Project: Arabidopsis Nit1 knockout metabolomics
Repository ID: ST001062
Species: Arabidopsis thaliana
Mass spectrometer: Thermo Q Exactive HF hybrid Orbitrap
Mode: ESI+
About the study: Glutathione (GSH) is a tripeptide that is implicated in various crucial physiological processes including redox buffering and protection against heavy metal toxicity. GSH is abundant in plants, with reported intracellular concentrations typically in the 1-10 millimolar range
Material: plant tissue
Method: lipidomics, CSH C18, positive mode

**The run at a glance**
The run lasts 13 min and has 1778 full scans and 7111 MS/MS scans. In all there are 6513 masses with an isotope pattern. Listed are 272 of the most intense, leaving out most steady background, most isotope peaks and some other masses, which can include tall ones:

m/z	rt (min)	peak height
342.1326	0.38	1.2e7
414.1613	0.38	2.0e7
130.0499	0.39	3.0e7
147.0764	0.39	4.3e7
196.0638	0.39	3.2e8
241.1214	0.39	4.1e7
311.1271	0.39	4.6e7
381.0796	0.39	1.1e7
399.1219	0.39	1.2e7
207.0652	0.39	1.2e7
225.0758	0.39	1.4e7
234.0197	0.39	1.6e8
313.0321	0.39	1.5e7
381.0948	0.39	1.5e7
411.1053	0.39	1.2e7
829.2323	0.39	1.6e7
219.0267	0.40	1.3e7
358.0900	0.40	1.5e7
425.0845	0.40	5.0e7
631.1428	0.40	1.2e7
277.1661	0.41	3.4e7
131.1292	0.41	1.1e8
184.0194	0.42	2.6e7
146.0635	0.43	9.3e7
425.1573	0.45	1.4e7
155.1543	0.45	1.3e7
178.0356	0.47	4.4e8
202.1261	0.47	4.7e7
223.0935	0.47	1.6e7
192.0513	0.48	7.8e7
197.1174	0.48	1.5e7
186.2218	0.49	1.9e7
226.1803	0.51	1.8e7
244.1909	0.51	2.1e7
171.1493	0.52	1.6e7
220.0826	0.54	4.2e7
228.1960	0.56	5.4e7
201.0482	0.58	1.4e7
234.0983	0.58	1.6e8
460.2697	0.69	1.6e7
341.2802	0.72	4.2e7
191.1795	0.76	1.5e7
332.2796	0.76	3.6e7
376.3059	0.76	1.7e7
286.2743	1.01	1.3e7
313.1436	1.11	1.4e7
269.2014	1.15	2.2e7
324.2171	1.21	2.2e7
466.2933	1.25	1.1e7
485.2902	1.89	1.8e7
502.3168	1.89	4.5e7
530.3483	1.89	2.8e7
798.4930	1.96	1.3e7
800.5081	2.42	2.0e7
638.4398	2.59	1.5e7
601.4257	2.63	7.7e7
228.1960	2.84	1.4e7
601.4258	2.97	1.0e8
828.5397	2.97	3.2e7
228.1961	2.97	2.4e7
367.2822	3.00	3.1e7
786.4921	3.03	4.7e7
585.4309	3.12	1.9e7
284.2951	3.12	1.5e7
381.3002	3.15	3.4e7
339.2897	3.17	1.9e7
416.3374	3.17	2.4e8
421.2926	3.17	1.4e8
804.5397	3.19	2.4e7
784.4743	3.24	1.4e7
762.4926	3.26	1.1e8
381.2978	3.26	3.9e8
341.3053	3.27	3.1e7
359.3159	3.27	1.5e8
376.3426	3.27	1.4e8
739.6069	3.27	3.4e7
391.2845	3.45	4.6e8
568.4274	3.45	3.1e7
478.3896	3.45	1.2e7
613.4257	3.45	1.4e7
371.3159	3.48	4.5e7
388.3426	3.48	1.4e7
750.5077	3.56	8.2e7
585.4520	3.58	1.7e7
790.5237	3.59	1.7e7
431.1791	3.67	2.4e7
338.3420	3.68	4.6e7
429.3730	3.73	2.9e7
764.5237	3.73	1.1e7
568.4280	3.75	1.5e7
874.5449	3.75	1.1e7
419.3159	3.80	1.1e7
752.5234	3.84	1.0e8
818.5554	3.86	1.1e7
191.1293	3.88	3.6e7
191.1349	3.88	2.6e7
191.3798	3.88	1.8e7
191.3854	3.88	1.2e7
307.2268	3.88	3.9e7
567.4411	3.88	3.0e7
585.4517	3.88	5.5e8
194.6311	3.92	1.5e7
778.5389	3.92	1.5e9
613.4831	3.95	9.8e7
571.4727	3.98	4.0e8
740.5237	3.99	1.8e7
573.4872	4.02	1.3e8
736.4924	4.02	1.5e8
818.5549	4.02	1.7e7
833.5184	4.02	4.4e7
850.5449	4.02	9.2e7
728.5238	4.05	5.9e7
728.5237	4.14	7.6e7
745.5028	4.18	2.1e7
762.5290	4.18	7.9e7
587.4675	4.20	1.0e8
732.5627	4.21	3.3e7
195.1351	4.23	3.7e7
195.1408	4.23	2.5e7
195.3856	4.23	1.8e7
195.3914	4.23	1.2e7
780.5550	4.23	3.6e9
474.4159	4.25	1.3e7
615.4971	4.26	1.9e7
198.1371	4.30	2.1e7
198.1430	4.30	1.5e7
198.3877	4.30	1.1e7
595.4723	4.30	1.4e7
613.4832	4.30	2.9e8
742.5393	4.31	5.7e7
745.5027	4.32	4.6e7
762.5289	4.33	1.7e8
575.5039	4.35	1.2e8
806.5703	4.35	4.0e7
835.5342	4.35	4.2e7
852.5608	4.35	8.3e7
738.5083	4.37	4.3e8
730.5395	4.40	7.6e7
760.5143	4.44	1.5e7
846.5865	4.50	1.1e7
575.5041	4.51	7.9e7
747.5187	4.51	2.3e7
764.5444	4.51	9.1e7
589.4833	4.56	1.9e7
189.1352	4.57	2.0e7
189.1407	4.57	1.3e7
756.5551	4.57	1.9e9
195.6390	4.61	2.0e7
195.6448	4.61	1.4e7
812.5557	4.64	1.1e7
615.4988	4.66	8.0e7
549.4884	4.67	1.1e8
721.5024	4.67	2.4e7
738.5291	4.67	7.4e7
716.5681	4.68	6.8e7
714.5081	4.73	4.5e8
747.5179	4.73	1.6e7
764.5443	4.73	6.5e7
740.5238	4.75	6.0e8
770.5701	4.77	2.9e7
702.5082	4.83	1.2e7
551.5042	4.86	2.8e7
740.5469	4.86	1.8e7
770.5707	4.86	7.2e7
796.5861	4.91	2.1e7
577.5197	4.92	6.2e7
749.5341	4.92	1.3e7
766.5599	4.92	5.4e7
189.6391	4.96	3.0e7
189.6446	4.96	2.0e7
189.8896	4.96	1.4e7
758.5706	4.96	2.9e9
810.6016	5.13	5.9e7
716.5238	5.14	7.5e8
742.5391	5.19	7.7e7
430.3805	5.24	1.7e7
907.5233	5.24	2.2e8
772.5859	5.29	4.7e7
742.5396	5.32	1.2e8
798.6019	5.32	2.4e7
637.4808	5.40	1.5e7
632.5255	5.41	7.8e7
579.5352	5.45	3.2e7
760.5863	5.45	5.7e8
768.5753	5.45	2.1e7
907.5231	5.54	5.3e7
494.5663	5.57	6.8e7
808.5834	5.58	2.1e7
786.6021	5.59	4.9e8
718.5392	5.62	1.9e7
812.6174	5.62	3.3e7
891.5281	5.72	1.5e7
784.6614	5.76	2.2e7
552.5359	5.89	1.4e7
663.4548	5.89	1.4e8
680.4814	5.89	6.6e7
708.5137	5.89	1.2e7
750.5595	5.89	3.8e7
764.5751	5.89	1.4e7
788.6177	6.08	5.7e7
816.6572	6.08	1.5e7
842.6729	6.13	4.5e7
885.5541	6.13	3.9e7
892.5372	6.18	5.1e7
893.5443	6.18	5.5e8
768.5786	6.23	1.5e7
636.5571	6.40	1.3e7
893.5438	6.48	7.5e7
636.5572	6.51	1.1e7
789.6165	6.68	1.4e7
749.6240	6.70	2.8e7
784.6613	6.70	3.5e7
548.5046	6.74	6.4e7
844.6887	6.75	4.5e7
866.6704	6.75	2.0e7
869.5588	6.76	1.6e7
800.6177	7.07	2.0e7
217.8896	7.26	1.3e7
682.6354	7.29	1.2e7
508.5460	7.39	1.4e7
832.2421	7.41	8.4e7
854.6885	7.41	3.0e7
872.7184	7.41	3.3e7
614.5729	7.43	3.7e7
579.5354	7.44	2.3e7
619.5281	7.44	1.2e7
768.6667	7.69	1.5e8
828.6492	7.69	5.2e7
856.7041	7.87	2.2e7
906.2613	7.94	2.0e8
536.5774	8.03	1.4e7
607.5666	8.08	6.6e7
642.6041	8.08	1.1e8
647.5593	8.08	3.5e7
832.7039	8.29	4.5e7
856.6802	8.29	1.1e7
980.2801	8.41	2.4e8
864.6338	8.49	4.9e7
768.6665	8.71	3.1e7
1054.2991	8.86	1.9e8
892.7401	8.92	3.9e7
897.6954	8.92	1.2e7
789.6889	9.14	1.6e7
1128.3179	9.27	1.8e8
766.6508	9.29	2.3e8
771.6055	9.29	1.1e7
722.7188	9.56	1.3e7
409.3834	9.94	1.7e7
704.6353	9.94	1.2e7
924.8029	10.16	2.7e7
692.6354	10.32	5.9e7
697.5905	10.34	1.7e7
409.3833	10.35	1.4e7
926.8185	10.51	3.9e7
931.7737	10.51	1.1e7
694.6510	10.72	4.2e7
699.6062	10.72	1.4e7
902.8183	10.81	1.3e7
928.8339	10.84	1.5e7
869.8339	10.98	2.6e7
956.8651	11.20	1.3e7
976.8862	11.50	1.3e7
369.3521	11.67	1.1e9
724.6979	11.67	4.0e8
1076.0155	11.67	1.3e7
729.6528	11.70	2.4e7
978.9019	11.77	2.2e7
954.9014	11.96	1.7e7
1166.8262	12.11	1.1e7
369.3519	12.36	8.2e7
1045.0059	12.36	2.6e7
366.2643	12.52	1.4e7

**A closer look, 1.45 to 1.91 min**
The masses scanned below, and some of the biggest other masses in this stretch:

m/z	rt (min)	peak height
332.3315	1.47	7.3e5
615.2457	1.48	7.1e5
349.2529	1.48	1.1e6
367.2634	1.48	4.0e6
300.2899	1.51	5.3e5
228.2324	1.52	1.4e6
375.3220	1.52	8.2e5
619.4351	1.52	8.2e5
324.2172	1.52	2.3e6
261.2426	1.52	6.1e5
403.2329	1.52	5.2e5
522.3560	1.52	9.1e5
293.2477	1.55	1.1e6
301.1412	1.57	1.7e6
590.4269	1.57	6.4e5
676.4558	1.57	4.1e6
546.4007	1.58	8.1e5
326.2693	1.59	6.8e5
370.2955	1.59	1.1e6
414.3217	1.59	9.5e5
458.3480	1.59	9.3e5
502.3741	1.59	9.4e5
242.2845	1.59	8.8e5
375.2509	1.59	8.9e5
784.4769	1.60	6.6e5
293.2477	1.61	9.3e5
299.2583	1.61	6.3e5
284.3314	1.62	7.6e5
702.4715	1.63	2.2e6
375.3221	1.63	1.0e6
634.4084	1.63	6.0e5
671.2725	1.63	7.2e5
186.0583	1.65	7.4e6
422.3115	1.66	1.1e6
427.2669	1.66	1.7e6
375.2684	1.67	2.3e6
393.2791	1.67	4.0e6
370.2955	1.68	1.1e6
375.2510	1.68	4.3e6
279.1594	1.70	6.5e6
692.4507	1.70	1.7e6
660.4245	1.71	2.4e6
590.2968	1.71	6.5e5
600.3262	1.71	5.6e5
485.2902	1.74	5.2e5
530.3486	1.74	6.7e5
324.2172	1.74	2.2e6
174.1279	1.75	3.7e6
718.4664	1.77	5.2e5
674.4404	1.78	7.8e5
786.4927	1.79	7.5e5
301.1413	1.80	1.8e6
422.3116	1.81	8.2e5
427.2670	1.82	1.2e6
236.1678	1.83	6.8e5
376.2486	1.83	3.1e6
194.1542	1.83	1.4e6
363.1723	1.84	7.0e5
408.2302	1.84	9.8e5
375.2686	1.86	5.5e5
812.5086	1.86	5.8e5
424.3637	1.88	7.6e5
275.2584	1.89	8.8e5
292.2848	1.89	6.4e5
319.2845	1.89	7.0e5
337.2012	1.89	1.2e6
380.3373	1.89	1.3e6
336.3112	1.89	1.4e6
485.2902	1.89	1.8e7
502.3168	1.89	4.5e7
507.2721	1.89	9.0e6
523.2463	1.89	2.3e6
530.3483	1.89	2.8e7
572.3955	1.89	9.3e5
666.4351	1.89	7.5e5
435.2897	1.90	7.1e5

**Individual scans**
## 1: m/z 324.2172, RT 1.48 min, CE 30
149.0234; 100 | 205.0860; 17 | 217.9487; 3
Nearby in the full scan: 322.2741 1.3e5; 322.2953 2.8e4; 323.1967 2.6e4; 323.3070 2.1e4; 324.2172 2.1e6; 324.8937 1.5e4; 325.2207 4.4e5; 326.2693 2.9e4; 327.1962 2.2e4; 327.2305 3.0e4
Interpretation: Likely formula C18H26O4 ([M+NH4]+, ion C18H30NO4+).
Possible structures for C18H26O4 [M+NH4]+ (probability): 1-O-butyl 2-O-hexyl benzene-1,2-dicarboxylate, CCCCCCOC(=O)c1ccccc1C(=O)OCCCC 13% | something else 87%
Peaks: 149.0234 C8H5O3+

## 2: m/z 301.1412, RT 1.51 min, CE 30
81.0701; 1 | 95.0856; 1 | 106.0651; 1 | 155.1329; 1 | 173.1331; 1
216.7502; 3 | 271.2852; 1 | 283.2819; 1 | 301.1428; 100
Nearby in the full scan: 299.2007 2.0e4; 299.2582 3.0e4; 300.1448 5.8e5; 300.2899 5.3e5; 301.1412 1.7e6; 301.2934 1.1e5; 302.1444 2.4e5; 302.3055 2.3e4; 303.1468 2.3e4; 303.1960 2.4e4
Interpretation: The ion is C16H22NaO4+. This ion alone may not settle the call.

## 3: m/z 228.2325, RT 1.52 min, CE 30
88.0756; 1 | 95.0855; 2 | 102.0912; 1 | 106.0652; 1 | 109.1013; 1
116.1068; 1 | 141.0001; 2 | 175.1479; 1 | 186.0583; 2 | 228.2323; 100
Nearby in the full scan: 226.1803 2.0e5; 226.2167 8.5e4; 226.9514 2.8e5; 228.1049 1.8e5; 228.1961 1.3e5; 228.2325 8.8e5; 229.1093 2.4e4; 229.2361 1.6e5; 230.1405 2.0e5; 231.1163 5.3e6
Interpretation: Likely formula C14H29NO ([M+H]+, ion C14H30NO+).
Peaks: 228.2323 C14H30NO+ precursor | 116.1068 C6H14NO+ | 109.1013 C8H13+ | 102.0912 C5H12NO+ | 95.0855 C7H11+ | 88.0756 C4H10NO+

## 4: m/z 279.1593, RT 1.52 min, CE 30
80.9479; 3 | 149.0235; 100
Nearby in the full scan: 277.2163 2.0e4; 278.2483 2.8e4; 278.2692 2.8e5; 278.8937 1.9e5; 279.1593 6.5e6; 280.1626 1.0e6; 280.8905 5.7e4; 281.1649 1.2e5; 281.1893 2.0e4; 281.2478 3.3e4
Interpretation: Likely formula C16H22O4 ([M+H]+, ion C16H23O4+). Class: Benzene and substituted derivatives.
Possible structures for C16H22O4 [M+H]+ (probability): Dibutyl phthalate, CCCCOC(=O)c1ccccc1C(=O)OCCCC 38% | Diisobutyl phthalate, CC(C)COC(=O)c1ccccc1C(=O)OCC(C)C 4% | Octyl hydrogen phthalate, CCCCCCCCOC(=O)c1ccccc1C(=O)O 3% | something else 55%
Peaks: 149.0235 C8H5O3+

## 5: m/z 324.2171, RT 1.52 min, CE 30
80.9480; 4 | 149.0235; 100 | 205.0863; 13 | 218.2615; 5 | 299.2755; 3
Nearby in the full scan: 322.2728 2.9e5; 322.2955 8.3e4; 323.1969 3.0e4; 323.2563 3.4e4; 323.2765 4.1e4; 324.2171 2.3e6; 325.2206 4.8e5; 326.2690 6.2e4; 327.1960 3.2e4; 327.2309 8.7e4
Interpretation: Likely formula C18H26O4 ([M+NH4]+, ion C18H30NO4+).
Possible structures for C18H26O4 [M+NH4]+ (probability): 1-O-butyl 2-O-hexyl benzene-1,2-dicarboxylate, CCCCCCOC(=O)c1ccccc1C(=O)OCCCC 12% | something else 88%
Peaks: 149.0235 C8H5O3+

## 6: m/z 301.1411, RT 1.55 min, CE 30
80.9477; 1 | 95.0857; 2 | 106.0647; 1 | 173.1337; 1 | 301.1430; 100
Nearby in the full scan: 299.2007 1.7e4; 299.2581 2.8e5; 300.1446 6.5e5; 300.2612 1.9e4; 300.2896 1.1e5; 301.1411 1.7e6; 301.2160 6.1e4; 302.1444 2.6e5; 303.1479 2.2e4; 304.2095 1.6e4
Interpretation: [M+Na]+ of C16H22O4; a weak lead is Dibutyl phthalate, CCCCOC(=O)c1ccccc1C(=O)OCCCC or something close to it. This ion alone may not settle the call.
Peaks: 301.1430 C16H22NaO4+ precursor | 173.1337 C13H17+ | 95.0857 C7H11+

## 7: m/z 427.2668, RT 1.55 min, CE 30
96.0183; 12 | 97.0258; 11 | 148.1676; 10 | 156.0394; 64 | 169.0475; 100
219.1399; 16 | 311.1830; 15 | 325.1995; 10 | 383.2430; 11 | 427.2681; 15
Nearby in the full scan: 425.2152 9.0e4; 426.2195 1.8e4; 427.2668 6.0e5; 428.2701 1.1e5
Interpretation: Tentative composition C21H40NaO7+. This scan alone may not settle the call.
Peaks: 427.2681 C21H40NaO7+ precursor | 325.1995 C16H30NaO5+ | 311.1830 C15H28NaO5+ | 169.0475 C6H10NaO4+ | 97.0258 C3H6NaO2+

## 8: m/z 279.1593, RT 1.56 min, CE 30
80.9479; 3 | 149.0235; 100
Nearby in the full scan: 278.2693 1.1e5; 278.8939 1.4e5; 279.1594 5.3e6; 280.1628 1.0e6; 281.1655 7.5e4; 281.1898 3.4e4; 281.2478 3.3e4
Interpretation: Likely formula C16H22O4 ([M+H]+, ion C16H23O4+). Class: Benzene and substituted derivatives.
Possible structures for C16H22O4 [M+H]+ (probability): Dibutyl phthalate, CCCCOC(=O)c1ccccc1C(=O)OCCCC 42% | Diisobutyl phthalate, CC(C)COC(=O)c1ccccc1C(=O)OCC(C)C 4% | Octyl hydrogen phthalate, CCCCCCCCOC(=O)c1ccccc1C(=O)O 4% | something else 50%
Peaks: 149.0235 C8H5O3+

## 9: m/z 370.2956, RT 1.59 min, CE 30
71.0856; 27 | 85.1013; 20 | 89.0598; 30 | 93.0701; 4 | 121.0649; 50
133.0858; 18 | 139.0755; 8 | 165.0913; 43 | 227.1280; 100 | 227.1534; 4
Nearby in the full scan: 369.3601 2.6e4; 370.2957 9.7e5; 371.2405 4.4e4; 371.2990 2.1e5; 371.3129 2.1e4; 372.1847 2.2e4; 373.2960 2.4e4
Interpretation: Likely formula C21H36O4 ([M+NH4]+, ion C21H40NO4+). Class: Phenol ethers.
Possible structures for C21H36O4 [M+NH4]+ (probability): CCCCCCC(C)(C)c1ccc(OCCOCCOCCO)cc1 29% | something else 71%
Peaks: 227.1280 C12H19O4+ | 165.0913 C10H13O2+ | 139.0755 C8H11O2+ | 121.0649 C8H9O+ | 93.0701 C7H9+ | 85.1013 C6H13+ | 71.0856 C5H11+

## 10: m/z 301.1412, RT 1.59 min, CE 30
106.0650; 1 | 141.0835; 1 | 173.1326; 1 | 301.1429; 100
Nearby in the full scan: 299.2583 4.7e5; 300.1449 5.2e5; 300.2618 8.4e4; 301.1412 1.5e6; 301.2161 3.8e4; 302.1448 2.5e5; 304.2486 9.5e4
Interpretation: The ion is C16H22NaO4+. This ion alone may not settle the call.

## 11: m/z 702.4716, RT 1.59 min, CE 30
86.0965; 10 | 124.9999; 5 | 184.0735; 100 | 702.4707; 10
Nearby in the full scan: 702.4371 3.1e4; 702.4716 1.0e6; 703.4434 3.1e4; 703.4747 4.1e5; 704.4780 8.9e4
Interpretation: Tentative composition C37H69NO9P+.
Peaks: 702.4707 C37H69NO9P+ precursor | 184.0735 C5H15NO4P+ | 124.9999 C2H6O4P+ | 86.0965 C5H12N+

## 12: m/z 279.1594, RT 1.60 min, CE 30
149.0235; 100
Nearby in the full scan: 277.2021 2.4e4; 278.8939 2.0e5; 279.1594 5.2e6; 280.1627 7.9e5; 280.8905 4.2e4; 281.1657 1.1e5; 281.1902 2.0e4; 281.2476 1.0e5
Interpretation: [M+H]+ of C16H22O4; a weak lead is Dibutyl phthalate, CCCCOC(=O)c1ccccc1C(=O)OCCCC or something close to it.
Possible structures for C16H22O4 [M+H]+ (probability): Dibutyl phthalate, CCCCOC(=O)c1ccccc1C(=O)OCCCC 41% | Diisobutyl phthalate, CC(C)COC(=O)c1ccccc1C(=O)OCC(C)C 4% | Octyl hydrogen phthalate, CCCCCCCCOC(=O)c1ccccc1C(=O)O 4% | something else 51%
Peaks: 149.0235 C8H5O3+

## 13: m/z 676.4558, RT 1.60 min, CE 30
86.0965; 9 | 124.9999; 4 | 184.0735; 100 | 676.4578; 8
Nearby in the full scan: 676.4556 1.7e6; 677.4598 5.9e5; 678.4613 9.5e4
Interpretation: Tentative composition C35H67NO9P+.
Peaks: 676.4578 C35H67NO9P+ precursor | 184.0735 C5H15NO4P+ | 124.9999 C2H6O4P+ | 86.0965 C5H12N+

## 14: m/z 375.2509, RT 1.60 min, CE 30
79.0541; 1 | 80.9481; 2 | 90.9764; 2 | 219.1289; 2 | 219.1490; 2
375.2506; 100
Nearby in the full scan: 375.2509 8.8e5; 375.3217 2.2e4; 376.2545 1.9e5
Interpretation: Appears at about the same time as scan 9, and together they fit one molecule, C21H36O4, as [M+NH4]+ there and [M+Na]+ here. The ion is then C21H36NaO4+.

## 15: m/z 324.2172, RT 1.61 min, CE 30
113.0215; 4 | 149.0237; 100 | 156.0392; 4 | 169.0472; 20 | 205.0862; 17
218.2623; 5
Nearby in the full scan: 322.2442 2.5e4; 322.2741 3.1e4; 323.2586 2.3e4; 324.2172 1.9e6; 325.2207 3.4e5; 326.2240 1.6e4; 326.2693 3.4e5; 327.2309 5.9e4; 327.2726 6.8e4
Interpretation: Likely formula C18H26O4 ([M+NH4]+, ion C18H30NO4+).
Possible structures for C18H26O4 [M+NH4]+ (probability): 1-O-butyl 2-O-hexyl benzene-1,2-dicarboxylate, CCCCCCOC(=O)c1ccccc1C(=O)OCCCC 12% | something else 88%
Peaks: 149.0237 C8H5O3+

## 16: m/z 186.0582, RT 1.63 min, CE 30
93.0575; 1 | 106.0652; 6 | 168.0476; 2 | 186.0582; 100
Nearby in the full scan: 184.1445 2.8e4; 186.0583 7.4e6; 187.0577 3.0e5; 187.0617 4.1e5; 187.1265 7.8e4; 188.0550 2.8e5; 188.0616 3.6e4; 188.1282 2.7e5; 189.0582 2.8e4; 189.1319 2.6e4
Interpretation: Tentative composition C8H12NO2S+. This spectrum alone may not be enough to confirm it.
Peaks: 186.0582 C8H12NO2S+ precursor | 168.0476 C8H10NOS+ | 106.0652 C7H8N+ | 93.0575 C6H7N+•

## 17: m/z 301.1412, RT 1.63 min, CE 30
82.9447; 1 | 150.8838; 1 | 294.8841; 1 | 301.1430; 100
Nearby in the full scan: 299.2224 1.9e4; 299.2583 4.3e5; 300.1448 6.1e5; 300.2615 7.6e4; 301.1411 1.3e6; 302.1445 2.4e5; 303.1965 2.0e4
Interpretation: The ion is C16H22NaO4+. This ion alone may not settle the call.

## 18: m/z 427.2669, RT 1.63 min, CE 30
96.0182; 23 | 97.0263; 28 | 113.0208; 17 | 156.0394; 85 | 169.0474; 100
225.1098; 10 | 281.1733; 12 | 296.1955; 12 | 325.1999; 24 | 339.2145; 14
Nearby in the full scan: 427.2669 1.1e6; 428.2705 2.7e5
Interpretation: Tentative composition C21H40NaO7+. This scan alone may not settle the call.
Peaks: 339.2145 C17H32NaO5+ | 325.1999 C16H30NaO5+ | 281.1733 C14H26NaO4+ | 225.1098 C10H18NaO4+ | 169.0474 C6H10NaO4+ | 113.0208 C3H6NaO3+ | 97.0263 C3H6NaO2+

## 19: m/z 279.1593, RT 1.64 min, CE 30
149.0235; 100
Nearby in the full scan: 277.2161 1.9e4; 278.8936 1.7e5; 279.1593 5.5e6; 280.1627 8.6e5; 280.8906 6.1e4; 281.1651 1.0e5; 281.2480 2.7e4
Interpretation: Likely formula C16H22O4 ([M+H]+, ion C16H23O4+).
Possible structures for C16H22O4 [M+H]+ (probability): Dibutyl phthalate, CCCCOC(=O)c1ccccc1C(=O)OCCCC 38% | Octyl hydrogen phthalate, CCCCCCCCOC(=O)c1ccccc1C(=O)O 4% | Diisobutyl phthalate, CC(C)COC(=O)c1ccccc1C(=O)OCC(C)C 3% | something else 55%
Peaks: 149.0235 C8H5O3+

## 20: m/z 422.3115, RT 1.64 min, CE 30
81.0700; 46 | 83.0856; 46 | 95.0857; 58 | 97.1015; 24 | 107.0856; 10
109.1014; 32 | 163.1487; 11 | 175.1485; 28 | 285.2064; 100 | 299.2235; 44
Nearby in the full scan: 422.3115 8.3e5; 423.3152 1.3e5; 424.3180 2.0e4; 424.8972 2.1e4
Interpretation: Tentative composition C21H44NO7+. This ion alone may not settle the call.
Peaks: 175.1485 C13H19+ | 163.1487 C12H19+ | 109.1014 C8H13+ | 107.0856 C8H11+ | 97.1015 C7H13+ | 95.0857 C7H11+ | 83.0856 C6H11+ | 81.0700 C6H9+

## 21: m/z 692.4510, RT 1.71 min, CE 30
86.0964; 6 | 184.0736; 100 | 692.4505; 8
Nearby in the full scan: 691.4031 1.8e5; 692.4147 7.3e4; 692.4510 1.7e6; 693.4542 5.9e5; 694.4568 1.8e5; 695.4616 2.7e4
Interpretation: Tentative composition C35H67NO10P+.
Peaks: 692.4505 C35H67NO10P+ precursor | 184.0736 C5H15NO4P+ | 86.0964 C5H12N+

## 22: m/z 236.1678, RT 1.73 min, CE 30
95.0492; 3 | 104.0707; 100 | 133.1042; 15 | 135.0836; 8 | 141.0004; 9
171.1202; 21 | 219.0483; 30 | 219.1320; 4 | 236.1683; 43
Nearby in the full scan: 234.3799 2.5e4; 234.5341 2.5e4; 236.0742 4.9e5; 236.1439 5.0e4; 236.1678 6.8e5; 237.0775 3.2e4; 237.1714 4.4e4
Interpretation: Candidate ion formulas, none certain: C11H26NO2S+ 0.70. Assuming C11H26NO2S+: assigned ions: 171.1202 C10H19S+, 135.0836 C6H15OS+, 133.1042 C7H17S+, 104.0707 C4H10NO2+. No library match.

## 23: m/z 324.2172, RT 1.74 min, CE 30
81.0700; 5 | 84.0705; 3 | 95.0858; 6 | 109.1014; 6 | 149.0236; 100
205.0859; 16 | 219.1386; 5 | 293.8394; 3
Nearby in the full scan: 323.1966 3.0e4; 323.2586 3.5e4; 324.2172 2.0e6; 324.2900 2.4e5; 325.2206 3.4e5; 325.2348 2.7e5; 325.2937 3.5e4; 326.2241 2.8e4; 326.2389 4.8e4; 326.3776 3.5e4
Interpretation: [M+NH4]+ of C18H26O4; probably Dipentyl phthalate, CCCCCOC(=O)c1ccccc1C(=O)OCCCCC or a near isomer. Class: Benzene and substituted derivatives.
Peaks: 219.1386 C14H19O2+ | 149.0236 C8H5O3+ | 109.1014 C8H13+ | 95.0858 C7H11+ | 81.0700 C6H9+

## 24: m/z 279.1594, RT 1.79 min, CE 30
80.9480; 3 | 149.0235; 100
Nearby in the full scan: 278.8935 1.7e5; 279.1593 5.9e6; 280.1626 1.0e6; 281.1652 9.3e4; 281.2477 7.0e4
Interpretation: [M+H]+ of C16H22O4; a weak lead is Dibutyl phthalate, CCCCOC(=O)c1ccccc1C(=O)OCCCC or something close to it.
Possible structures for C16H22O4 [M+H]+ (probability): Dibutyl phthalate, CCCCOC(=O)c1ccccc1C(=O)OCCCC 40% | Diisobutyl phthalate, CC(C)COC(=O)c1ccccc1C(=O)OCC(C)C 4% | Octyl hydrogen phthalate, CCCCCCCCOC(=O)c1ccccc1C(=O)O 4% | something else 52%
Peaks: 149.0235 C8H5O3+

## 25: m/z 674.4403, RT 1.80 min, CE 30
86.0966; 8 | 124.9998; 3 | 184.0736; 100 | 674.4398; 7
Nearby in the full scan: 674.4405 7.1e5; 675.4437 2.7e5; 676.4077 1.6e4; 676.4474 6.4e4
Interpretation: Tentative composition C35H65NO9P+.
Peaks: 674.4398 C35H65NO9P+ precursor | 184.0736 C5H15NO4P+ | 86.0966 C5H12N+

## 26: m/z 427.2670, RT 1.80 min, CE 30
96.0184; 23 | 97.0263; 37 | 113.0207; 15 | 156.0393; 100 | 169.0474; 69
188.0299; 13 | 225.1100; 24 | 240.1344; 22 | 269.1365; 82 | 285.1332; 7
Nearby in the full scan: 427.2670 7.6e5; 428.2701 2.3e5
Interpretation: Likely formula C21H40O7 ([M+Na]+, ion C21H40NaO7+).
Peaks: 269.1365 C12H22NaO5+ | 225.1100 C10H18NaO4+ | 169.0474 C6H10NaO4+ | 113.0207 C3H6NaO3+ | 97.0263 C3H6NaO2+

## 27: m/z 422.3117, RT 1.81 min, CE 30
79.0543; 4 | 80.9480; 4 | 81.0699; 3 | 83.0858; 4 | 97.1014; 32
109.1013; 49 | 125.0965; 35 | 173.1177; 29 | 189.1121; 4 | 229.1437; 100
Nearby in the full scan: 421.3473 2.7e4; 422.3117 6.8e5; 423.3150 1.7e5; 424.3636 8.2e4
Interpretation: Appears at about the same time as scan 26, and the two masses fit one molecule, C21H40O7, as [M+Na]+ there and [M+NH4]+ here. So this ion is probably C21H44NO7+.
Peaks: 229.1437 C12H21O4+ | 189.1121 C9H17O4+ | 173.1177 C9H17O3+ | 125.0965 C8H13O+ | 109.1013 C8H13+ | 97.1014 C7H13+ | 83.0858 C6H11+ | 79.0543 C6H7+

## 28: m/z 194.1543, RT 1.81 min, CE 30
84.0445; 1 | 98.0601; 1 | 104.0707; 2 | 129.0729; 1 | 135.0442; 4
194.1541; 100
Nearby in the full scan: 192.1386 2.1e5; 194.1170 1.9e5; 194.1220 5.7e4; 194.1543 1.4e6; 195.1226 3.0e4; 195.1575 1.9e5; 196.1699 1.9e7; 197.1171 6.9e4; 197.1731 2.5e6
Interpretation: Tentative composition C12H20NO+. This spectrum alone may not be enough to confirm it.

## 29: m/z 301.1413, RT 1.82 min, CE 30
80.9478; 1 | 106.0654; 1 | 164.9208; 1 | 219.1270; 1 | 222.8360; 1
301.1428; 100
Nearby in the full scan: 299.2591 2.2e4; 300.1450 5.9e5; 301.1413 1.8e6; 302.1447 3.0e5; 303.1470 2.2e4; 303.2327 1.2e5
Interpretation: The ion is C16H22NaO4+. This scan alone may not settle the call.

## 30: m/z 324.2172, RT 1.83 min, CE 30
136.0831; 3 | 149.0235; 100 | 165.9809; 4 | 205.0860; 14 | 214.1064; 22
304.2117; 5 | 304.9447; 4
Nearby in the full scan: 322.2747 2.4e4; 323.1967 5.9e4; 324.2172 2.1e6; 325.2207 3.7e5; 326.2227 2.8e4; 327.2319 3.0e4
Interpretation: Likely formula C18H26O4 ([M+NH4]+, ion C18H30NO4+). Class: Benzene and substituted derivatives.
Possible structures for C18H26O4 [M+NH4]+ (probability): 1-O-butyl 2-O-hexyl benzene-1,2-dicarboxylate, CCCCCCOC(=O)c1ccccc1C(=O)OCCCC 12% | something else 88%
Peaks: 149.0235 C8H5O3+

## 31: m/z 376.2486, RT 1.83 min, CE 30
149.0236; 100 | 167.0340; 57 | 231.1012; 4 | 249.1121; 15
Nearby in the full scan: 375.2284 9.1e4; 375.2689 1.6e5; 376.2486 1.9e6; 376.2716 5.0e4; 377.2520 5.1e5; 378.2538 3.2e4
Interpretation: The ion is C22H34NO4+.
Peaks: 249.1121 C14H17O4+ | 231.1012 C14H15O3+ | 167.0340 C8H7O4+ | 149.0236 C8H5O3+

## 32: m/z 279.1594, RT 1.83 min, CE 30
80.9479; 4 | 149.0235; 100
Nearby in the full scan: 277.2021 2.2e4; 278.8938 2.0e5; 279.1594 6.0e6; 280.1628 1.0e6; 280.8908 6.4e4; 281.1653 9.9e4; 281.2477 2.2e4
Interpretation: [M+H]+ of C16H22O4; a weak lead is Dibutyl phthalate, CCCCOC(=O)c1ccccc1C(=O)OCCCC or something close to it.
Possible structures for C16H22O4 [M+H]+ (probability): Dibutyl phthalate, CCCCOC(=O)c1ccccc1C(=O)OCCCC 38% | Diisobutyl phthalate, CC(C)COC(=O)c1ccccc1C(=O)OCC(C)C 4% | Octyl hydrogen phthalate, CCCCCCCCOC(=O)c1ccccc1C(=O)O 3% | something else 55%
Peaks: 149.0235 C8H5O3+

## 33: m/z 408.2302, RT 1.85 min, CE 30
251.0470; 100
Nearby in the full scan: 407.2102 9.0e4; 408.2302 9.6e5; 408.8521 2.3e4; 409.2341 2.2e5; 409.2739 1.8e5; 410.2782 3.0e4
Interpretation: [M+NH4]+ of C22H31O4P; a weak lead is Isodecyl diphenyl phosphate, CC(C)CCCCCCCOP(=O)(Oc1ccccc1)Oc1ccccc1 or something close to it.
Possible structures for C22H31O4P [M+NH4]+ (probability): Isodecyl diphenyl phosphate, CC(C)CCCCCCCOP(=O)(Oc1ccccc1)Oc1ccccc1 19% | something else 81%
Peaks: 251.0470 C12H12O4P+

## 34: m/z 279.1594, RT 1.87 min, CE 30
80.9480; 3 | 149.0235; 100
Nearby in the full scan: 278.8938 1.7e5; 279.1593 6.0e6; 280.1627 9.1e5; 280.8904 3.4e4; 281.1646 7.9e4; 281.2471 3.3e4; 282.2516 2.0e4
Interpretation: [M+H]+ of C16H22O4; a weak lead is Dibutyl phthalate, CCCCOC(=O)c1ccccc1C(=O)OCCCC or something close to it.
Possible structures for C16H22O4 [M+H]+ (probability): Dibutyl phthalate, CCCCOC(=O)c1ccccc1C(=O)OCCCC 44% | Diisobutyl phthalate, CC(C)COC(=O)c1ccccc1C(=O)OCC(C)C 5% | Octyl hydrogen phthalate, CCCCCCCCOC(=O)c1ccccc1C(=O)O 4% | something else 47%
Peaks: 149.0235 C8H5O3+

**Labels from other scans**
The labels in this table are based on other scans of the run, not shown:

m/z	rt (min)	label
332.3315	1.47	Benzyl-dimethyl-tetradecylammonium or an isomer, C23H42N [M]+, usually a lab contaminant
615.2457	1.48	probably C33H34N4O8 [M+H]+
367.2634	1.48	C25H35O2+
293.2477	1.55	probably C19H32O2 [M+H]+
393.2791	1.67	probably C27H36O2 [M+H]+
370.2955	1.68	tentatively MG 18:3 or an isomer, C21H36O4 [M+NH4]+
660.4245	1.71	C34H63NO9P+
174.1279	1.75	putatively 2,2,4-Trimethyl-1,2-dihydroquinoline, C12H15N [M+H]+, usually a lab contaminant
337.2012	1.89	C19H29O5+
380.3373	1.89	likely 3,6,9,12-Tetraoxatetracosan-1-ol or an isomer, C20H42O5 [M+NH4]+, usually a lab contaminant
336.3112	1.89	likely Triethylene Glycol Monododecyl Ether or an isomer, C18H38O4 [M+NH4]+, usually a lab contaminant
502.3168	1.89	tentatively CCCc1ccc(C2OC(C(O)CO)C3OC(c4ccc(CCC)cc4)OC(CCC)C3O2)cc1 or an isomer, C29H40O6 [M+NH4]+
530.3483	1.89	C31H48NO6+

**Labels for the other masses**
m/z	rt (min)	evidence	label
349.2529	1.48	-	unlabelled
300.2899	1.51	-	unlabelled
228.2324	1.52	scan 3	probably C14H29NO [M+H]+
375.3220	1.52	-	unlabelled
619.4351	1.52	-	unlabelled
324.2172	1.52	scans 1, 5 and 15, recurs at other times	probably C18H26O4 [M+NH4]+ (perhaps background, or a peak's tail)
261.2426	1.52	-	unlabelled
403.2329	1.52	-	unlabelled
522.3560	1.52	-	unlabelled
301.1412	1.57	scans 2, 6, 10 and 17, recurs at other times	tentatively Dibutyl phthalate or an isomer, C16H22O4 [M+Na]+, usually a lab contaminant (perhaps background, or a peak's tail)
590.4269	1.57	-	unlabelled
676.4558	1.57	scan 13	tentatively C35H67NO9P+
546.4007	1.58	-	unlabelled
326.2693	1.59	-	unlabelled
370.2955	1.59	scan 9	probably C21H36O4 [M+NH4]+
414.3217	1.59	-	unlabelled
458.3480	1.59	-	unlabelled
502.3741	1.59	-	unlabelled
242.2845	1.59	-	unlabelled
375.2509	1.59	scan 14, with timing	probably [M+Na]+ of the molecule that gives 370.2955 (C21H36O4)
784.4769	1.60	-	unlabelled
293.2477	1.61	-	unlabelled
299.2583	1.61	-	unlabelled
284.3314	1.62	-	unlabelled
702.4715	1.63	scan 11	tentatively C37H69NO9P+
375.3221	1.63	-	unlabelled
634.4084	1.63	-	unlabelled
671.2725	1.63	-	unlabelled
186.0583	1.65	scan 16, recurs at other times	tentatively C8H12NO2S+ (perhaps background, or a peak's tail)
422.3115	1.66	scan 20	tentatively C21H44NO7+
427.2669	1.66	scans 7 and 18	tentatively C21H40NaO7+
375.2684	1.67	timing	probably [M+H-H2O]+ of the molecule that gives 393.2791 (C27H36O2)
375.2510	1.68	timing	probably [M+Na]+ of the molecule that gives 370.2955 (tentatively MG 18:3 or an isomer)
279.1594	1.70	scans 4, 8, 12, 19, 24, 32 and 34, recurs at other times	tentatively Dibutyl phthalate or an isomer, C16H22O4 [M+H]+, usually a lab contaminant (perhaps background, or a peak's tail)
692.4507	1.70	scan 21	tentatively C35H67NO10P+
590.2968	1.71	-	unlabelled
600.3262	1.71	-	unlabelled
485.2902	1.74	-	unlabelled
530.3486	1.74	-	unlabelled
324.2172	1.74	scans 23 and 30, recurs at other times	likely Dipentyl phthalate or an isomer, C18H26O4 [M+NH4]+, usually a lab contaminant (perhaps background, or a peak's tail)
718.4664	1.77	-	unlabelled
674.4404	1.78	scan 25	tentatively C35H65NO9P+
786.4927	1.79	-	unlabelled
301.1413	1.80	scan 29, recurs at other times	probably C16H22NaO4+ (perhaps background, or a peak's tail)
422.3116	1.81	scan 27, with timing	probably [M+NH4]+ of the molecule that gives 427.2670 (C21H40O7)
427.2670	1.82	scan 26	probably C21H40O7 [M+Na]+
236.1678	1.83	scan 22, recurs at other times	unlabelled (perhaps background, or a peak's tail)
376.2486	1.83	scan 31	C22H34NO4+
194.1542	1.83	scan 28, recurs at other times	tentatively C12H20NO+ (perhaps background, or a peak's tail)
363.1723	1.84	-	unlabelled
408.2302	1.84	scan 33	tentatively Isodecyl diphenyl phosphate or an isomer, C22H31O4P [M+NH4]+, usually a lab contaminant
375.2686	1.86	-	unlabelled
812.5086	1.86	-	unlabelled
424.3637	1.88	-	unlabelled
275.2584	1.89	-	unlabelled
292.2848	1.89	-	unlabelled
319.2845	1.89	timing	probably [M+H]+ of the molecule that gives 336.3112 (likely Triethylene Glycol Monododecyl Ether or an isomer), usually a lab contaminant
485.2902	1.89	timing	probably [M+H]+ of the molecule that gives 502.3168 (C29H40O6)
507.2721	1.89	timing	probably [M+Na]+ of the molecule that gives 502.3168 (C29H40O6)
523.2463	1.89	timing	probably [M+K]+ of the molecule that gives 502.3168 (C29H40O6)
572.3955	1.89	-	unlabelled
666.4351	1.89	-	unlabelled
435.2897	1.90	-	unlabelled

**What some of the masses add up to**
- At 1.59 min, 2 masses probably come from one molecule, C21H36O4: 370.2955 [M+NH4]+ and 375.2509 [M+Na]+.
- At 1.67 min, 2 masses probably come from one molecule, C27H36O2: 393.2791 [M+H]+ and 375.2684 [M+H-H2O]+.
- At 1.68 min, 2 masses probably come from one molecule, tentatively MG 18:3 or an isomer (C21H36O4): 370.2955 [M+NH4]+ and 375.2510 [M+Na]+.
- At 1.82 min, 2 masses probably come from one molecule, C21H40O7: 427.2670 [M+Na]+ and 422.3116 [M+NH4]+.
- At 1.89 min, 2 masses probably come from one molecule, likely Triethylene Glycol Monododecyl Ether or an isomer (C18H38O4), usually a lab contaminant: 336.3112 [M+NH4]+ and 319.2845 [M+H]+.
- At 1.89 min, 4 masses probably come from one molecule, tentatively CCCc1ccc(C2OC(C(O)CO)C3OC(c4ccc(CCC)cc4)OC(CCC)C3O2)cc1 or an isomer (C29H40O6): 502.3168 [M+NH4]+, 485.2902 [M+H]+, 507.2721 [M+Na]+ and 523.2463 [M+K]+.